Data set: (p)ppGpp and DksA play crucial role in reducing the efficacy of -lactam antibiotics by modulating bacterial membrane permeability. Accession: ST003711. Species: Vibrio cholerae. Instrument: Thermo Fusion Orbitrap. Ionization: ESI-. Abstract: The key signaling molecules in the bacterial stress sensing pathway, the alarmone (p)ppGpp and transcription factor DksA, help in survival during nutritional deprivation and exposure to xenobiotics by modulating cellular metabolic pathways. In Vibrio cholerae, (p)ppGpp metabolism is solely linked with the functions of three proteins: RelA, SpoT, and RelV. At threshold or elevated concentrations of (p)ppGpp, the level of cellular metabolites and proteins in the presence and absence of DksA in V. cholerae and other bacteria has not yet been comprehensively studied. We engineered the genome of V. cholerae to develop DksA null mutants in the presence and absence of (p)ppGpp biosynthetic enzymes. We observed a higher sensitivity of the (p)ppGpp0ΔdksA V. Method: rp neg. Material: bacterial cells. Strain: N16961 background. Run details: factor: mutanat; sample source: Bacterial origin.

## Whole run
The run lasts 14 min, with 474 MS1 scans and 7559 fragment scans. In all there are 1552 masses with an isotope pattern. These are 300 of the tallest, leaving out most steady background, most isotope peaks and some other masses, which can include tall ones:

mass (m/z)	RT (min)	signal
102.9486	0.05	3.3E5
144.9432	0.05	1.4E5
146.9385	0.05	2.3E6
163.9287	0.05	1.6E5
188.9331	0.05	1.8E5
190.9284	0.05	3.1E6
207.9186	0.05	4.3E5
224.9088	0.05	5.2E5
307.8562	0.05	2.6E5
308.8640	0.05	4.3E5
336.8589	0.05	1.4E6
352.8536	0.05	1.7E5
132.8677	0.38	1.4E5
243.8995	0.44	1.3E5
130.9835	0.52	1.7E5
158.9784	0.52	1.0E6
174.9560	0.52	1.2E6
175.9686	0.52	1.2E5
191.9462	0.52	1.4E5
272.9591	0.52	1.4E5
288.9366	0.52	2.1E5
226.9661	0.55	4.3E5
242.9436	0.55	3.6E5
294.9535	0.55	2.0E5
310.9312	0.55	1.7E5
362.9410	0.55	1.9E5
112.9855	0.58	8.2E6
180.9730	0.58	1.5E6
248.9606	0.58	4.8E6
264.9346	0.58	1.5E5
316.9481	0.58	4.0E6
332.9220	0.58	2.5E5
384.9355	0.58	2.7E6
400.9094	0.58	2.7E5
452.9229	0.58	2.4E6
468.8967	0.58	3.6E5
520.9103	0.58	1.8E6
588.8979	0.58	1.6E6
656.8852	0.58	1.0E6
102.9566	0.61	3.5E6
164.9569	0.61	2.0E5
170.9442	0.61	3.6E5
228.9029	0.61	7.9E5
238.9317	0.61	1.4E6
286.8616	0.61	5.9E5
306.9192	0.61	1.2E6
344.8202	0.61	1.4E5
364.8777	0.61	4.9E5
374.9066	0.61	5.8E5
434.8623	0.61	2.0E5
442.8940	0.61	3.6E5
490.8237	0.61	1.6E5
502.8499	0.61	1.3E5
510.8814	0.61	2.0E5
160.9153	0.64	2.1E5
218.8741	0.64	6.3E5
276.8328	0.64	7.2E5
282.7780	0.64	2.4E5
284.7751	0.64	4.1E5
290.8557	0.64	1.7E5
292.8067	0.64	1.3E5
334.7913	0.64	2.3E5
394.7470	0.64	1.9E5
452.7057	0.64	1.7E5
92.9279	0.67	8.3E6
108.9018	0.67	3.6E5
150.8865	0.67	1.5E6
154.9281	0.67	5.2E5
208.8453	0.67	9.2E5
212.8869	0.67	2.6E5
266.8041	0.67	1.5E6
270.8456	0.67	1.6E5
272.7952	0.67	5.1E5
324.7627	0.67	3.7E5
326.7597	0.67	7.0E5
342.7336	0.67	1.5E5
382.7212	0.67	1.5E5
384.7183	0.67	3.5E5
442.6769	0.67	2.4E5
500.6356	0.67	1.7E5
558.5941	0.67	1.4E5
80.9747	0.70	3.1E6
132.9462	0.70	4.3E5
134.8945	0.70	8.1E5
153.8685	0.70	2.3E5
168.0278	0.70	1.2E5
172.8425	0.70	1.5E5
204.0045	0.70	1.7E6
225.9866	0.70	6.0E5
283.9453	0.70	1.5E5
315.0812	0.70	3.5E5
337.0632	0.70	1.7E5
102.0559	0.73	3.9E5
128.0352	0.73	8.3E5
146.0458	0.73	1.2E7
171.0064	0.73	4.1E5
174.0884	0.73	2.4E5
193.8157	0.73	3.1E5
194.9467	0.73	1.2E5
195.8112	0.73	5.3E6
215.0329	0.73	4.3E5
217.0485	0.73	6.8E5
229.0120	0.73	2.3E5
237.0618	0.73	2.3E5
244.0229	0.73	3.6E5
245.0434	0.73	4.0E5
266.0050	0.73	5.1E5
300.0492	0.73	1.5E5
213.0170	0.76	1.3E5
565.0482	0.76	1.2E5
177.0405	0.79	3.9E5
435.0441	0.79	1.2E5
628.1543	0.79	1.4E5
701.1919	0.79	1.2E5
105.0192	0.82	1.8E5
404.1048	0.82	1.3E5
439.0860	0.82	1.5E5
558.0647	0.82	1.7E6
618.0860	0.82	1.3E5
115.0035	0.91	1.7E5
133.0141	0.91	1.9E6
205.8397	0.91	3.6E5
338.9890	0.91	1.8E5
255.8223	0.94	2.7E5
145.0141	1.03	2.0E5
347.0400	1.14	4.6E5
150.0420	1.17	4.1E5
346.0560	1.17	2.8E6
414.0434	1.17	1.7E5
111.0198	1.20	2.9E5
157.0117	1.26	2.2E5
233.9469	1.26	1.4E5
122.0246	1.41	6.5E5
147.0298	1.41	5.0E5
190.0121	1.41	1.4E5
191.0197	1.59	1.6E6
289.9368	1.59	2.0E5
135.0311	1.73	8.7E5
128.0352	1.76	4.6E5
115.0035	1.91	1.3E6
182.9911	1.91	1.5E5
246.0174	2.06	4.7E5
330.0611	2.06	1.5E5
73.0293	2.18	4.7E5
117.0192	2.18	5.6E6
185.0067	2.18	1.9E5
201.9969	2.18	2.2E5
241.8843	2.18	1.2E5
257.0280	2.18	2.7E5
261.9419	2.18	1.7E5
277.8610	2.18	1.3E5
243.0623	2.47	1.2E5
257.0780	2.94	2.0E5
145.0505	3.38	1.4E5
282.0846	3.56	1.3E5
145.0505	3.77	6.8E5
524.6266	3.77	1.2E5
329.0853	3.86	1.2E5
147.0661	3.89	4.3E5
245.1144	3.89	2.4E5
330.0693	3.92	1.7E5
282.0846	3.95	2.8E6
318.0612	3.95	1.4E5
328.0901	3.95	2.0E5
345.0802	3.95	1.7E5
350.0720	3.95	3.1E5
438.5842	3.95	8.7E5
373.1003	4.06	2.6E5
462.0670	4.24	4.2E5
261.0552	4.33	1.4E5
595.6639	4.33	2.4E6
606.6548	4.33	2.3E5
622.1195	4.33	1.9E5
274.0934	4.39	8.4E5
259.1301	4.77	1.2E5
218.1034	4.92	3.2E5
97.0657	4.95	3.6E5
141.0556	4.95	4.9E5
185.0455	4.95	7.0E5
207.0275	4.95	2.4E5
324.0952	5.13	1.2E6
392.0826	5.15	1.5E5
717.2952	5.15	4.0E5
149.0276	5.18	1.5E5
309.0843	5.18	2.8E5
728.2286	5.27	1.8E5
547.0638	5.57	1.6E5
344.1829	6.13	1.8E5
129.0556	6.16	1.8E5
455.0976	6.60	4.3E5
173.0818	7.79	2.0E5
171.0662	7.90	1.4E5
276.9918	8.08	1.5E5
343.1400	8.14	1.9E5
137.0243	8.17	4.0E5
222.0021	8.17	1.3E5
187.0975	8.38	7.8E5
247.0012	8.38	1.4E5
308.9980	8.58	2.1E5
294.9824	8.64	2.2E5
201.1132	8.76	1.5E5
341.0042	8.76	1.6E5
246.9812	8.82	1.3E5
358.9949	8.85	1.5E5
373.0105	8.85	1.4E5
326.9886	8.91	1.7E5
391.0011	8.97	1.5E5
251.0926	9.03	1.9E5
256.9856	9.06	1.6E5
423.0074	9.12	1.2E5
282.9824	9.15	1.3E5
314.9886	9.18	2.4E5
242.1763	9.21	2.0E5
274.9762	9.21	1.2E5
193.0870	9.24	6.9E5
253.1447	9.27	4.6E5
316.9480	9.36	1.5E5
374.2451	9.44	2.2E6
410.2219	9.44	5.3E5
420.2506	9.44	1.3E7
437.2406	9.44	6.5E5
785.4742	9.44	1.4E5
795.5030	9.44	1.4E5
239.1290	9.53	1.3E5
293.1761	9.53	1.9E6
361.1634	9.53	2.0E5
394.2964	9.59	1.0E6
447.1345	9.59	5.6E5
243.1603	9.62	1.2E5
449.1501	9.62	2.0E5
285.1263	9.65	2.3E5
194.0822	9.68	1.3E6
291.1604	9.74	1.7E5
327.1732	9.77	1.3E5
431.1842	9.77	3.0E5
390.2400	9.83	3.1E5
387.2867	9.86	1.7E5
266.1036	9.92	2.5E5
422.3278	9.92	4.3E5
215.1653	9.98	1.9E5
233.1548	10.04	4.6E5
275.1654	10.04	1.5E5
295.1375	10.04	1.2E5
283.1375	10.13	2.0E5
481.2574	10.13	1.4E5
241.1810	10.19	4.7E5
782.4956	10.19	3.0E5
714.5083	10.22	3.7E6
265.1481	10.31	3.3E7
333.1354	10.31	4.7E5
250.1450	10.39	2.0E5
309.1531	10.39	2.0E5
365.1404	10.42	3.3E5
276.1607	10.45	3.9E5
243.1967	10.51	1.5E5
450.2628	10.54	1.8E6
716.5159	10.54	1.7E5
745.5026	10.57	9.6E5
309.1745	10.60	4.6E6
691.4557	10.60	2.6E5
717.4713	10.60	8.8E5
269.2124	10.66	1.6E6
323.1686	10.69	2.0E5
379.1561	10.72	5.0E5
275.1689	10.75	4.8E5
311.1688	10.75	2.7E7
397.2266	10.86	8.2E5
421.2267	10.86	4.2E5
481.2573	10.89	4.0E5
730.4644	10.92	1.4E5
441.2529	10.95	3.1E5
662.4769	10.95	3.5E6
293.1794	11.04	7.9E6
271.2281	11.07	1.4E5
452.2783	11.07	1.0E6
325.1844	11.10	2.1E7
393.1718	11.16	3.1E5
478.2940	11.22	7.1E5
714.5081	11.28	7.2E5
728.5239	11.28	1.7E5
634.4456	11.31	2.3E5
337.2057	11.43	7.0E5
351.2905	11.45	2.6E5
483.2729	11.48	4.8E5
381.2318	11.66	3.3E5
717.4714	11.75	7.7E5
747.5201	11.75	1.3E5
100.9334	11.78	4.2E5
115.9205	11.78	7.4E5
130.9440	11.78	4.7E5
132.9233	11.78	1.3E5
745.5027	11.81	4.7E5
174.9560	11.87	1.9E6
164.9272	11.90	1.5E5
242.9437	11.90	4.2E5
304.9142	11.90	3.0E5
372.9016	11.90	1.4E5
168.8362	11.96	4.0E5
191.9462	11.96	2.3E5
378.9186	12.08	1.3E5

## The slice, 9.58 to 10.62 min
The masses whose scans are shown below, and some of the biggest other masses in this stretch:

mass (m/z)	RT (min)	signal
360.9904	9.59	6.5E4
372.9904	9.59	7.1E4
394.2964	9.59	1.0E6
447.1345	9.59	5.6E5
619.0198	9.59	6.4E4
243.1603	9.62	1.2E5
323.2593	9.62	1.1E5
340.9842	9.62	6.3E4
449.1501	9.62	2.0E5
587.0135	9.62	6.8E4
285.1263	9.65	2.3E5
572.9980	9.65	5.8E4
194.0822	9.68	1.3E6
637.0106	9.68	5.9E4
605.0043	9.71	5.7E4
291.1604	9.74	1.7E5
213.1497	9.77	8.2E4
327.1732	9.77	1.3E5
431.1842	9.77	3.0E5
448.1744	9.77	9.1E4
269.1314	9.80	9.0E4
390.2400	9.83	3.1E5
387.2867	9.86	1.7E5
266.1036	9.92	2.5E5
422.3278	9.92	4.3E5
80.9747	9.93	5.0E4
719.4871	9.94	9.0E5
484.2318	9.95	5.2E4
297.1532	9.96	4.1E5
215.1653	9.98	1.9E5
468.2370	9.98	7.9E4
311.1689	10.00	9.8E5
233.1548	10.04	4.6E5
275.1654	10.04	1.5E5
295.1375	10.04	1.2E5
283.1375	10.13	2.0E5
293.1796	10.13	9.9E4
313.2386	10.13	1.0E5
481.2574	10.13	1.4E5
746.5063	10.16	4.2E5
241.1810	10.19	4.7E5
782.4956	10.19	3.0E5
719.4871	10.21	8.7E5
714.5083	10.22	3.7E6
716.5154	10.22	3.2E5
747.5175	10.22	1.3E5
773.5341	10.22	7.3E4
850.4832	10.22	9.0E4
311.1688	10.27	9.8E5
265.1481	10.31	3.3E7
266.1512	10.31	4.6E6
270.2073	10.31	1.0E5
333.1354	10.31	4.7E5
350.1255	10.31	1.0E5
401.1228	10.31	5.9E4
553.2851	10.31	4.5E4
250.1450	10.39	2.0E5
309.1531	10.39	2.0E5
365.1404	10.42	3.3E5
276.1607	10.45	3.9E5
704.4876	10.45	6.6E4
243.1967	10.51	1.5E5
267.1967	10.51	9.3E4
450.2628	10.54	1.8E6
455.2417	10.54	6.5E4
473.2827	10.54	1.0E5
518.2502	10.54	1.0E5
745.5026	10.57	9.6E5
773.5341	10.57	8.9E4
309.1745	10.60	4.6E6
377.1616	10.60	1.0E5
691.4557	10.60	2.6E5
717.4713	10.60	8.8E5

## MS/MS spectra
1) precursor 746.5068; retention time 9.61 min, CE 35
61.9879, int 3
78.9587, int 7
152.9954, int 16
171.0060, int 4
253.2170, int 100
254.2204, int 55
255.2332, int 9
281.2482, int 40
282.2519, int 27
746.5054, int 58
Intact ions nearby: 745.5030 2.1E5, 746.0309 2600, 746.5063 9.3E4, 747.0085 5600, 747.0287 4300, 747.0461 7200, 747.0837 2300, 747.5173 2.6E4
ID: Tentative composition C40H74O10P-.

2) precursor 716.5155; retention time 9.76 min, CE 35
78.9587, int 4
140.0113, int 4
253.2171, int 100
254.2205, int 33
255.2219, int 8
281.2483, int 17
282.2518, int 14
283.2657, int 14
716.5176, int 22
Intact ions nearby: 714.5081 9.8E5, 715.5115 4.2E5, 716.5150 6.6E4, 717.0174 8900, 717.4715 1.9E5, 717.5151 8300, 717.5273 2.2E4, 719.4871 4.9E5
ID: Tentatively the lipid PE 34:2 (C39H74NO8P, [M-H]-). The selected precursor is its M+2 isotope peak.

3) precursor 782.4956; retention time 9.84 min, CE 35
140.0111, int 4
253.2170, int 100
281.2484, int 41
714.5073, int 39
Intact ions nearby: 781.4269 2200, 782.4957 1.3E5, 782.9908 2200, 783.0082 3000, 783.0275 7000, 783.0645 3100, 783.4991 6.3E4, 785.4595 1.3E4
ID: Tentatively the lipid PE 34:2 (C39H74NO8P, [M-H+HCOONa]-). This ion alone may not settle the call.

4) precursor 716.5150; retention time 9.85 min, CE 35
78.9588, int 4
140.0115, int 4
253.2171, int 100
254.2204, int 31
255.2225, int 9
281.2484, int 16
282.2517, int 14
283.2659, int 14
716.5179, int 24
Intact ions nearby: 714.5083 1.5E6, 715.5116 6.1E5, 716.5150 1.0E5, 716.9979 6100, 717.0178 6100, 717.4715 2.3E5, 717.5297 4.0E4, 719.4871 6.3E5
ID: Likely the lipid PE 34:2 (C39H74NO8P, [M-H]-). The selected precursor is its M+2 isotope peak.

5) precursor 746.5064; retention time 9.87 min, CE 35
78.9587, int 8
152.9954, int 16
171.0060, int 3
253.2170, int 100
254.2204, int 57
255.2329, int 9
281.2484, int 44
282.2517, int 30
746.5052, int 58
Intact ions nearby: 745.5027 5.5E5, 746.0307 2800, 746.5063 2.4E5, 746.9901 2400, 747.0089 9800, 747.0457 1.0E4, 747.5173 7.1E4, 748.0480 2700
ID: Tentative composition C40H74O10P-.

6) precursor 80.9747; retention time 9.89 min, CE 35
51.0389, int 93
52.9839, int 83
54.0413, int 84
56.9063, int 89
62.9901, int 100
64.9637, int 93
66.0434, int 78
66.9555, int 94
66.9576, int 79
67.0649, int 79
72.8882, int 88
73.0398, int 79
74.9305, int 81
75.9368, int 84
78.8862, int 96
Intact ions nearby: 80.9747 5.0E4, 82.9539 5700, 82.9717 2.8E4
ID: Reads as inorganic or metal-containing ion.

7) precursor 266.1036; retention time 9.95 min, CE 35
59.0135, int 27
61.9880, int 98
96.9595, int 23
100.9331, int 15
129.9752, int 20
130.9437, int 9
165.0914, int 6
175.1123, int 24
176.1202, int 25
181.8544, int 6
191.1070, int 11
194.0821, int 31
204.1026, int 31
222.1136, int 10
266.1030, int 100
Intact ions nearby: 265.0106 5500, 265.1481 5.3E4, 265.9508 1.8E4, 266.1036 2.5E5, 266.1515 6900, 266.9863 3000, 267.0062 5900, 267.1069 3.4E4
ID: Tentative composition C13H16NO5-.

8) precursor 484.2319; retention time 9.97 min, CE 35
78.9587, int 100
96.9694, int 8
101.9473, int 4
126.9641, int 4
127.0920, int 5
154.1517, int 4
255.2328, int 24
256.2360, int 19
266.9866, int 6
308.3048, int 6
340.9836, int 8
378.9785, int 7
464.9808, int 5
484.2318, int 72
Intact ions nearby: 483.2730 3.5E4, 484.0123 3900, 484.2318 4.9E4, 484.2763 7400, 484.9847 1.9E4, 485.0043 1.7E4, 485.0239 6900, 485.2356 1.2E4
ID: Candidate ion formulas, none certain: C20H39NO10P-, score 0.64. If right, neutral C20H40NO10P, [M-H]-. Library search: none.

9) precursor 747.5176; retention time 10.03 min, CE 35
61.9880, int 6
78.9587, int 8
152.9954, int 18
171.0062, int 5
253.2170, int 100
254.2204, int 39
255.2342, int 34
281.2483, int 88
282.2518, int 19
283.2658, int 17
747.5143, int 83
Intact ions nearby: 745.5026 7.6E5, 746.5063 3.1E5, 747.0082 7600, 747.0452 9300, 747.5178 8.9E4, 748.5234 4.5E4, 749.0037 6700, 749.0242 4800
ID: C40H76O10P-; most likely C40H77O10P as [M-H]-. No structure assigned. Class: Glycerophospholipids.

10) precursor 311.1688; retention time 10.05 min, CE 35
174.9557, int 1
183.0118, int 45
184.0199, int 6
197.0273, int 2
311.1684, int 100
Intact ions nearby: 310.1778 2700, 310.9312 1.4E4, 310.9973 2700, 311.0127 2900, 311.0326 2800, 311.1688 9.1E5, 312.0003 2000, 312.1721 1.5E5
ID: C17H27O3S-; most likely C17H28O3S as [M-H]-. No structure assigned.
Chance of each structure for C17H28O3S [M-H]-:
4-undecan-3-ylbenzenesulfonic acid, CCCCCCCCC(CC)c1ccc(S(=O)(=O)O)cc1 (0.13)
4-undecan-6-ylbenzenesulfonic acid, CCCCCC(CCCCC)c1ccc(S(=O)(=O)O)cc1 (0.11)
C11-LAS, CCCCCCC(CCCC)c1ccc(S(=O)(=O)O)cc1 (0.07)
4-undecan-2-ylbenzenesulfonic acid, CCCCCCCCCC(C)c1ccc(S(=O)(=O)O)cc1 (0.07)
none of these (0.62)

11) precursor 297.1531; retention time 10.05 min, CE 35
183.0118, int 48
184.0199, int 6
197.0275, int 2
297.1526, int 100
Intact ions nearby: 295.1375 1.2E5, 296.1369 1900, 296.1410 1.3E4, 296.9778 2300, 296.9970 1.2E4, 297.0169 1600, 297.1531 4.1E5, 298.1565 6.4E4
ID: C16H25O3S-; most likely C16H26O3S as [M-H]-. No structure assigned. Class: Benzene and substituted derivatives.
Chance of each structure for C16H26O3S [M-H]-:
4-decan-3-ylbenzenesulfonic acid, CCCCCCCC(CC)c1ccc(S(=O)(=O)O)cc1 (0.19)
4-decan-2-ylbenzenesulfonic acid, CCCCCCCCC(C)c1ccc(S(=O)(=O)O)cc1 (0.07)
4-decylbenzenesulfonic acid, CCCCCCCCCCc1ccc(S(=O)(=O)O)cc1 (0.05)
4-decan-5-ylbenzenesulfonic acid, CCCCCC(CCCC)c1ccc(S(=O)(=O)O)cc1 (0.04)
C10-LAS, CCCCCCC(CCC)c1ccc(S(=O)(=O)O)cc1 (0.04)
none of these (0.61)

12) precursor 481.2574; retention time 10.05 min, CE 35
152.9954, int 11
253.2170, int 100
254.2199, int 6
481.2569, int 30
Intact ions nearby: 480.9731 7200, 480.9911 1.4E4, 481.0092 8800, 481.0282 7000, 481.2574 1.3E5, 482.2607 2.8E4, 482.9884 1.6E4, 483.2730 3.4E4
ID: [M-H]- of LPG 16:1, C22H43O9P (rule-based lipid annotation).

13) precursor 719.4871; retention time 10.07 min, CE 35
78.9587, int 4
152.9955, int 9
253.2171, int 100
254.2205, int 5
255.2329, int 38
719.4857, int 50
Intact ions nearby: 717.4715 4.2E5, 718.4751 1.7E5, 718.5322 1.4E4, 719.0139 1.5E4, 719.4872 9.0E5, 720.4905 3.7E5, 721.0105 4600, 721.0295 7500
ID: PG 16:0_16:1, C38H73O10P, [M-H]-; phosphatidylglycerol (or its isomer BMP) by its class-specific fragments.

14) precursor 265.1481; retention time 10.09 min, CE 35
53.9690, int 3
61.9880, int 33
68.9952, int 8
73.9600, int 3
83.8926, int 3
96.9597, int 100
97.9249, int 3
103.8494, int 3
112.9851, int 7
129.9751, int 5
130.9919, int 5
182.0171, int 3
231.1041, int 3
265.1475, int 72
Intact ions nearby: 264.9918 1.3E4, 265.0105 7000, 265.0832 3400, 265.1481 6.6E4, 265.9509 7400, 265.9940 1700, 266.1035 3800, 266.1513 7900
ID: Composition C12H25O4S-; not identified further. Class: Organic sulfuric acids and derivatives.

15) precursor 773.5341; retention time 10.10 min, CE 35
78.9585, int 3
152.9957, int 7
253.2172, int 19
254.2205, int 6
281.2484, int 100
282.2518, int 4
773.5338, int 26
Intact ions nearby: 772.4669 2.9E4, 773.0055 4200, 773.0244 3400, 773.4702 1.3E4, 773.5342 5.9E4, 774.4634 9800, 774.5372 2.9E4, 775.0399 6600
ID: PG 18:1_18:1, C42H79O10P, [M-H]-; phosphatidylglycerol (or its isomer BMP) by its class-specific fragments. Chain lengths come from the fragments; sn-positions and double-bond positions are open.

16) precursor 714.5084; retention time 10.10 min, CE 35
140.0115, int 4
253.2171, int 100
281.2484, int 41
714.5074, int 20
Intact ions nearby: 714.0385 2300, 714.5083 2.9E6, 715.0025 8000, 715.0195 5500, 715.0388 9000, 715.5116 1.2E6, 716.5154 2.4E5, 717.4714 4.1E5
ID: This mass peaks at the same time as that of scan 3, and together they fit one molecule, C39H74NO8P, as [M-H+HCOONa]- there and [M-H]- here. Level 3: PE 16:1_18:1 | C39H74NO8P | [M-H]-.

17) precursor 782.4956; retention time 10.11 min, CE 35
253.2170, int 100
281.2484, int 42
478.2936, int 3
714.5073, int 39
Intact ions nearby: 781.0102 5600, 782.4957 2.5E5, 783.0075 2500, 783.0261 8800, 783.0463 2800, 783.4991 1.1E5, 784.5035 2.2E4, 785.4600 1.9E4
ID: Appears at about the same time as scan 16, and the two masses fit one molecule, C39H74NO8P, as [M-H]- there and [M-H+HCOONa]- here. Lipid PE 34:2 (C39H74NO8P, [M-H+HCOONa]-); chains and positions are not fixed. This ion alone may not settle the call.

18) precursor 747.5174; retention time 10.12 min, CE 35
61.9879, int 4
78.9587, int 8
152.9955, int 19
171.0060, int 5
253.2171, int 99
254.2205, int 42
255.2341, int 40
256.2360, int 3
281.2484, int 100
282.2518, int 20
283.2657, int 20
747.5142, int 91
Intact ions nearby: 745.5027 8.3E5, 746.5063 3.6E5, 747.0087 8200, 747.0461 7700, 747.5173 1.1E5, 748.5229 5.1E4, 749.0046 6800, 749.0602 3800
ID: C40H76O10P-; most likely C40H77O10P as [M-H]-. No structure assigned. Class: Glycerophospholipids.

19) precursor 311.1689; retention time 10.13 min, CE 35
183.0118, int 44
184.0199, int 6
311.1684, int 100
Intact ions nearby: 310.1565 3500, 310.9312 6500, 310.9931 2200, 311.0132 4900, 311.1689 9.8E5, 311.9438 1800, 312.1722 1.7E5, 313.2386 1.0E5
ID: C17H27O3S-; most likely C17H28O3S as [M-H]-. No structure assigned. Class: Benzene and substituted derivatives.
Chance of each structure for C17H28O3S [M-H]-:
4-undecan-3-ylbenzenesulfonic acid, CCCCCCCCC(CC)c1ccc(S(=O)(=O)O)cc1 (0.13)
4-undecan-6-ylbenzenesulfonic acid, CCCCCC(CCCCC)c1ccc(S(=O)(=O)O)cc1 (0.11)
C11-LAS, CCCCCCC(CCCC)c1ccc(S(=O)(=O)O)cc1 (0.07)
4-undecan-2-ylbenzenesulfonic acid, CCCCCCCCCC(C)c1ccc(S(=O)(=O)O)cc1 (0.07)
none of these (0.62)

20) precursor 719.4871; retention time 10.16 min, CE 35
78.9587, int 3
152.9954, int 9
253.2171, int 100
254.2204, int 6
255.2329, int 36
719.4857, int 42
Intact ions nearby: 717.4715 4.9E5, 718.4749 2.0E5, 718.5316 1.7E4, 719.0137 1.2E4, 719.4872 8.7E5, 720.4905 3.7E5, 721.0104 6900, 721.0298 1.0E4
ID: Level 3: PG 16:0_16:1 | C38H73O10P | [M-H]-.

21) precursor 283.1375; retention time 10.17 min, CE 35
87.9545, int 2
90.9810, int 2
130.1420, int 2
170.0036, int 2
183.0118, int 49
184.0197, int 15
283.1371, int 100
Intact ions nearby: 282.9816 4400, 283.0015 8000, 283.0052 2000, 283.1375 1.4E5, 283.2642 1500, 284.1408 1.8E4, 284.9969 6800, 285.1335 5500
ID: C15H23O3S-; most likely C15H24O3S as [M-H]-. No structure assigned. Class: Benzene and substituted derivatives.
Chance of each structure for C15H24O3S [M-H]-:
4-nonan-2-ylbenzenesulfonic acid, CCCCCCCC(C)c1ccc(S(=O)(=O)O)cc1 (0.10)
4-(4,6-dimethylheptan-2-yl)benzenesulfonic acid, CC(C)CC(C)CC(C)c1ccc(S(=O)(=O)O)cc1 (0.04)
none of these (0.86)

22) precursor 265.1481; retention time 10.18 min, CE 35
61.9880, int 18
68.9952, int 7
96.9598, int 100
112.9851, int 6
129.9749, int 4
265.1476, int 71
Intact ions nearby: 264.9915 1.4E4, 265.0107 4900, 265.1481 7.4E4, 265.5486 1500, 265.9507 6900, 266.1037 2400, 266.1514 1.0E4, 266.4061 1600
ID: Composition C12H25O4S-; not identified further. Class: Organic sulfuric acids and derivatives.

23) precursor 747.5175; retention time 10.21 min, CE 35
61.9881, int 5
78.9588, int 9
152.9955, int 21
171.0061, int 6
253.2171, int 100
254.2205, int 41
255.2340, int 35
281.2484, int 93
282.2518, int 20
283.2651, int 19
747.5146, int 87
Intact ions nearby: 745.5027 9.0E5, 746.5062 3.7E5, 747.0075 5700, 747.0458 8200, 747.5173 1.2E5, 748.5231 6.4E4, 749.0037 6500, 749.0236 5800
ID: PG 34:1, C40H77O10P, [M-H]-; phosphatidylglycerol (or its isomer BMP) by its class-specific fragments. Only the total of carbons and double bonds is known.

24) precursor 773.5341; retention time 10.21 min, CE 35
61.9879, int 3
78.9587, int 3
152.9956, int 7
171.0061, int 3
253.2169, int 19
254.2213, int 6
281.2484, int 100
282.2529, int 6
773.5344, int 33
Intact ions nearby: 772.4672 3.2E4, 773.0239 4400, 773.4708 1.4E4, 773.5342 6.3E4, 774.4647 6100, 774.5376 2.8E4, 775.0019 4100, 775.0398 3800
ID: The fragments point to phosphatidylglycerol (or its isomer BMP): PG 18:1_18:1, C42H79O10P, [M-H]-.

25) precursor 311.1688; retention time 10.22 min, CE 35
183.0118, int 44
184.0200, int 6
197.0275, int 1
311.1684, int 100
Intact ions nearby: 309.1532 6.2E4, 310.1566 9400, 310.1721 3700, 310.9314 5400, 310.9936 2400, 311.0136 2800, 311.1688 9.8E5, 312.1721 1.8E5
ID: C17H27O3S-; most likely C17H28O3S as [M-H]-. No structure assigned. Class: Benzene and substituted derivatives.
Chance of each structure for C17H28O3S [M-H]-:
4-undecan-3-ylbenzenesulfonic acid, CCCCCCCCC(CC)c1ccc(S(=O)(=O)O)cc1 (0.13)
4-undecan-6-ylbenzenesulfonic acid, CCCCCC(CCCCC)c1ccc(S(=O)(=O)O)cc1 (0.11)
C11-LAS, CCCCCCC(CCCC)c1ccc(S(=O)(=O)O)cc1 (0.07)
4-undecan-2-ylbenzenesulfonic acid, CCCCCCCCCC(C)c1ccc(S(=O)(=O)O)cc1 (0.07)
none of these (0.62)

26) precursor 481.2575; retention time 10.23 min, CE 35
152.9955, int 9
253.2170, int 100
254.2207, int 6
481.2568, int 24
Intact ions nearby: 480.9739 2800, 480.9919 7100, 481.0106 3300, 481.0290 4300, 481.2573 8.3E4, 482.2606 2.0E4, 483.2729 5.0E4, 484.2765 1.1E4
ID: Level 3: LPG 16:1 | C22H43O9P | [M-H]-. Double-bond position and branching are not determined.

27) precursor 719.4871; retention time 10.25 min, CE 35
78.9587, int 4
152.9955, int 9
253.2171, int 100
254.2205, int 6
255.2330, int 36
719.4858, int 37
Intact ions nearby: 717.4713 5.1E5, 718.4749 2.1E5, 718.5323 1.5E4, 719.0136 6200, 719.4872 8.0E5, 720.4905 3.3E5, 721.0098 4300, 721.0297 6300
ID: [M-H]- of PG 16:0_16:1, C38H73O10P (rule-based lipid annotation).

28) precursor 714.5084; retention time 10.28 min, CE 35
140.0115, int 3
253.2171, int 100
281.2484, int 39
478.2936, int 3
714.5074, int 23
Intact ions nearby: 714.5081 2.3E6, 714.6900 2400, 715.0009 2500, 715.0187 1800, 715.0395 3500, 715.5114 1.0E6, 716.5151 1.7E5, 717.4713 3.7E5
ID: This mass peaks at the same time as that of scan 3, and the two masses fit one molecule, C39H74NO8P, as [M-H+HCOONa]- there and [M-H]- here. Lipid: PE 16:1_18:1 (C39H74NO8P, [M-H]-).

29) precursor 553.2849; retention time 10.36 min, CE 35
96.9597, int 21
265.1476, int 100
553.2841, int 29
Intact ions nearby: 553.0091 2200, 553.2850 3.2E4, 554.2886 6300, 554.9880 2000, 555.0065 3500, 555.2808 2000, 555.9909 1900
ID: This mass peaks at the same time as that of scan 14, and together they fit one molecule, C12H26O4S, as [M-H]- there and [2M+Na-2H]- here. So this ion is probably C24H50NaO8S2-.

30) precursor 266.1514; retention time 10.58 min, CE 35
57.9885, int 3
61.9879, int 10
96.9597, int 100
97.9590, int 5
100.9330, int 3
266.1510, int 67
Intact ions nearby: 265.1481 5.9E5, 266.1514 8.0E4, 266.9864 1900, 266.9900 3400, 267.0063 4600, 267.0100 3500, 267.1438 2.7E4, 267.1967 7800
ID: Likely Dodecyl sulfate, CCCCCCCCCCCCOS(=O)(=O)O or a close isomer (C12H26O4S, [M-H]-). Class: Organic sulfuric acids and derivatives. The selected precursor is its M+1 isotope peak.

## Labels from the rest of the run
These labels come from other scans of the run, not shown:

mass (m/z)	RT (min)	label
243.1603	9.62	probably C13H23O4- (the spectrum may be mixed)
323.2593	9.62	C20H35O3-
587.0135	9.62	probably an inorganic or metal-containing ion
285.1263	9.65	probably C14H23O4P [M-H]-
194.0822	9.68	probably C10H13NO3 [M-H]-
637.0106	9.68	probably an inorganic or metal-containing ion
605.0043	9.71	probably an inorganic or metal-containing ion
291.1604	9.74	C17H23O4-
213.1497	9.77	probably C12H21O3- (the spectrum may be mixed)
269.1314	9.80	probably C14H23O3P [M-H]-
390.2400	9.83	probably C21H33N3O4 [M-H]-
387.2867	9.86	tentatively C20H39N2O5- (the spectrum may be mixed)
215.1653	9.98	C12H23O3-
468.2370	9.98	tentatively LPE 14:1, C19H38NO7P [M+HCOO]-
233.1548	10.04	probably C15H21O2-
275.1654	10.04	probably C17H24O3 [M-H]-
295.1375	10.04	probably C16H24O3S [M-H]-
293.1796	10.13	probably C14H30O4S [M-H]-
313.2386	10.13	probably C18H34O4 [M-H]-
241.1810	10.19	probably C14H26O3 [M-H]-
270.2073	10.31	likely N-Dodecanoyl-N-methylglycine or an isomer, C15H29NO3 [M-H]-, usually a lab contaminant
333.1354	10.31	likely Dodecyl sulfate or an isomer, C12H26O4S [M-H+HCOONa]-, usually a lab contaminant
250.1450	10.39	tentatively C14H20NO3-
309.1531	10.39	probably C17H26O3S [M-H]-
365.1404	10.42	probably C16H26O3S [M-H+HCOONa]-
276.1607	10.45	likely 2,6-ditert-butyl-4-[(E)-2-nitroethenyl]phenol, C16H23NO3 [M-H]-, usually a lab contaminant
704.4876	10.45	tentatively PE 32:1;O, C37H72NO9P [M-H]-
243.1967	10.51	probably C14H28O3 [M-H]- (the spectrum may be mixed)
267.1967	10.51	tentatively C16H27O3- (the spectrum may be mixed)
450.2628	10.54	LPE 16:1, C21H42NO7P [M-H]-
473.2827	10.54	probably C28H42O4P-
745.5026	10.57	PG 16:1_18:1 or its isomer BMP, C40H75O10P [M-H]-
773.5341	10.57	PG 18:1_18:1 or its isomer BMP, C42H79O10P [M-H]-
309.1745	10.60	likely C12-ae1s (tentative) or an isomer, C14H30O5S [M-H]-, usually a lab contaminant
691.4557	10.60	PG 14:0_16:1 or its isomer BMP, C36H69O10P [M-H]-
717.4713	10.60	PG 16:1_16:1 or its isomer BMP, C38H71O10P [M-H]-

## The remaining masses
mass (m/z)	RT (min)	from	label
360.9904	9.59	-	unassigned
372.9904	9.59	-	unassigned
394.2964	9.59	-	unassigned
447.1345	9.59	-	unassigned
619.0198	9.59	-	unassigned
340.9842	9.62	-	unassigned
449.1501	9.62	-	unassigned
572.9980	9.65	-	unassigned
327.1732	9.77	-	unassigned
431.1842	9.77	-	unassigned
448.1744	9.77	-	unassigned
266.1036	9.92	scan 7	tentatively C13H16NO5-
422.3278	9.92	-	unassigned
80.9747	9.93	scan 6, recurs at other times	probably an inorganic or metal-containing ion (perhaps background, or a peak's tail)
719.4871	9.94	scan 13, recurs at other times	PG 16:0_16:1 or its isomer BMP, C38H73O10P [M-H]- (perhaps background, or a peak's tail)
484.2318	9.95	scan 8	unassigned
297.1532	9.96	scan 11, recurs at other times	probably C16H26O3S [M-H]- (perhaps background, or a peak's tail)
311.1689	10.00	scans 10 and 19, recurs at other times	probably C17H28O3S [M-H]- (perhaps background, or a peak's tail)
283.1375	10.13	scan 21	probably C15H24O3S [M-H]-
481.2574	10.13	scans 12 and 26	LPG 16:1, C22H43O9P [M-H]-
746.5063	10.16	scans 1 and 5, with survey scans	probably an isotope peak of 745.5026
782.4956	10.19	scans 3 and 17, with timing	probably [M-H+HCOONa]- of the molecule that gives 714.5083 (PE 16:1_18:1)
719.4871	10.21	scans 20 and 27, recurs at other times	PG 16:0_16:1 or its isomer BMP, C38H73O10P [M-H]- (perhaps background, or a peak's tail)
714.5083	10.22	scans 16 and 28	PE 16:1_18:1, C39H74NO8P [M-H]-
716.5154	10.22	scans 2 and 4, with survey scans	probably an isotope peak of 714.5083
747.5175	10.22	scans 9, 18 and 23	PG 34:1 or its isomer BMP, C40H77O10P [M-H]-
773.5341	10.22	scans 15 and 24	PG 18:1_18:1 or its isomer BMP, C42H79O10P [M-H]-
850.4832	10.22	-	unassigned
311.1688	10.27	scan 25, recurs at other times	probably C17H28O3S [M-H]- (perhaps background, or a peak's tail)
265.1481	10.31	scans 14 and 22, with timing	probably [M-H]- of the molecule that gives 333.1354 (likely Dodecyl sulfate or an isomer), usually a lab contaminant
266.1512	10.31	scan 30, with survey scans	probably an isotope peak of 265.1481
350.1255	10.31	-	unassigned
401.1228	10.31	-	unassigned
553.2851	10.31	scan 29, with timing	probably [2M+Na-2H]- of the molecule that gives 333.1354 (likely Dodecyl sulfate or an isomer), usually a lab contaminant
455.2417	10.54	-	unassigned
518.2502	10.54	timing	probably [M-H+HCOONa]- of the molecule that gives 450.2628 (LPE 16:1)
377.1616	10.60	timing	probably [M-H+HCOONa]- of the molecule that gives 309.1745 (likely C12-ae1s (tentative) or an isomer), usually a lab contaminant

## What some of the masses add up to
- At 10.22 min, 2 masses probably come from one molecule, PE 16:1_18:1 (C39H74NO8P): 714.5083 [M-H]- and 782.4956 [M-H+HCOONa]-.
- At 10.31 min, 3 masses probably come from one molecule, likely Dodecyl sulfate or an isomer (C12H26O4S), usually a lab contaminant: 333.1354 [M-H+HCOONa]-, 265.1481 [M-H]- and 553.2851 [2M+Na-2H]-.
- At 10.54 min, 2 masses probably come from one molecule, LPE 16:1 (C21H42NO7P): 450.2628 [M-H]- and 518.2502 [M-H+HCOONa]-.
- At 10.60 min, 2 masses probably come from one molecule, likely C12-ae1s (tentative) or an isomer (C14H30O5S), usually a lab contaminant: 309.1745 [M-H]- and 377.1616 [M-H+HCOONa]-.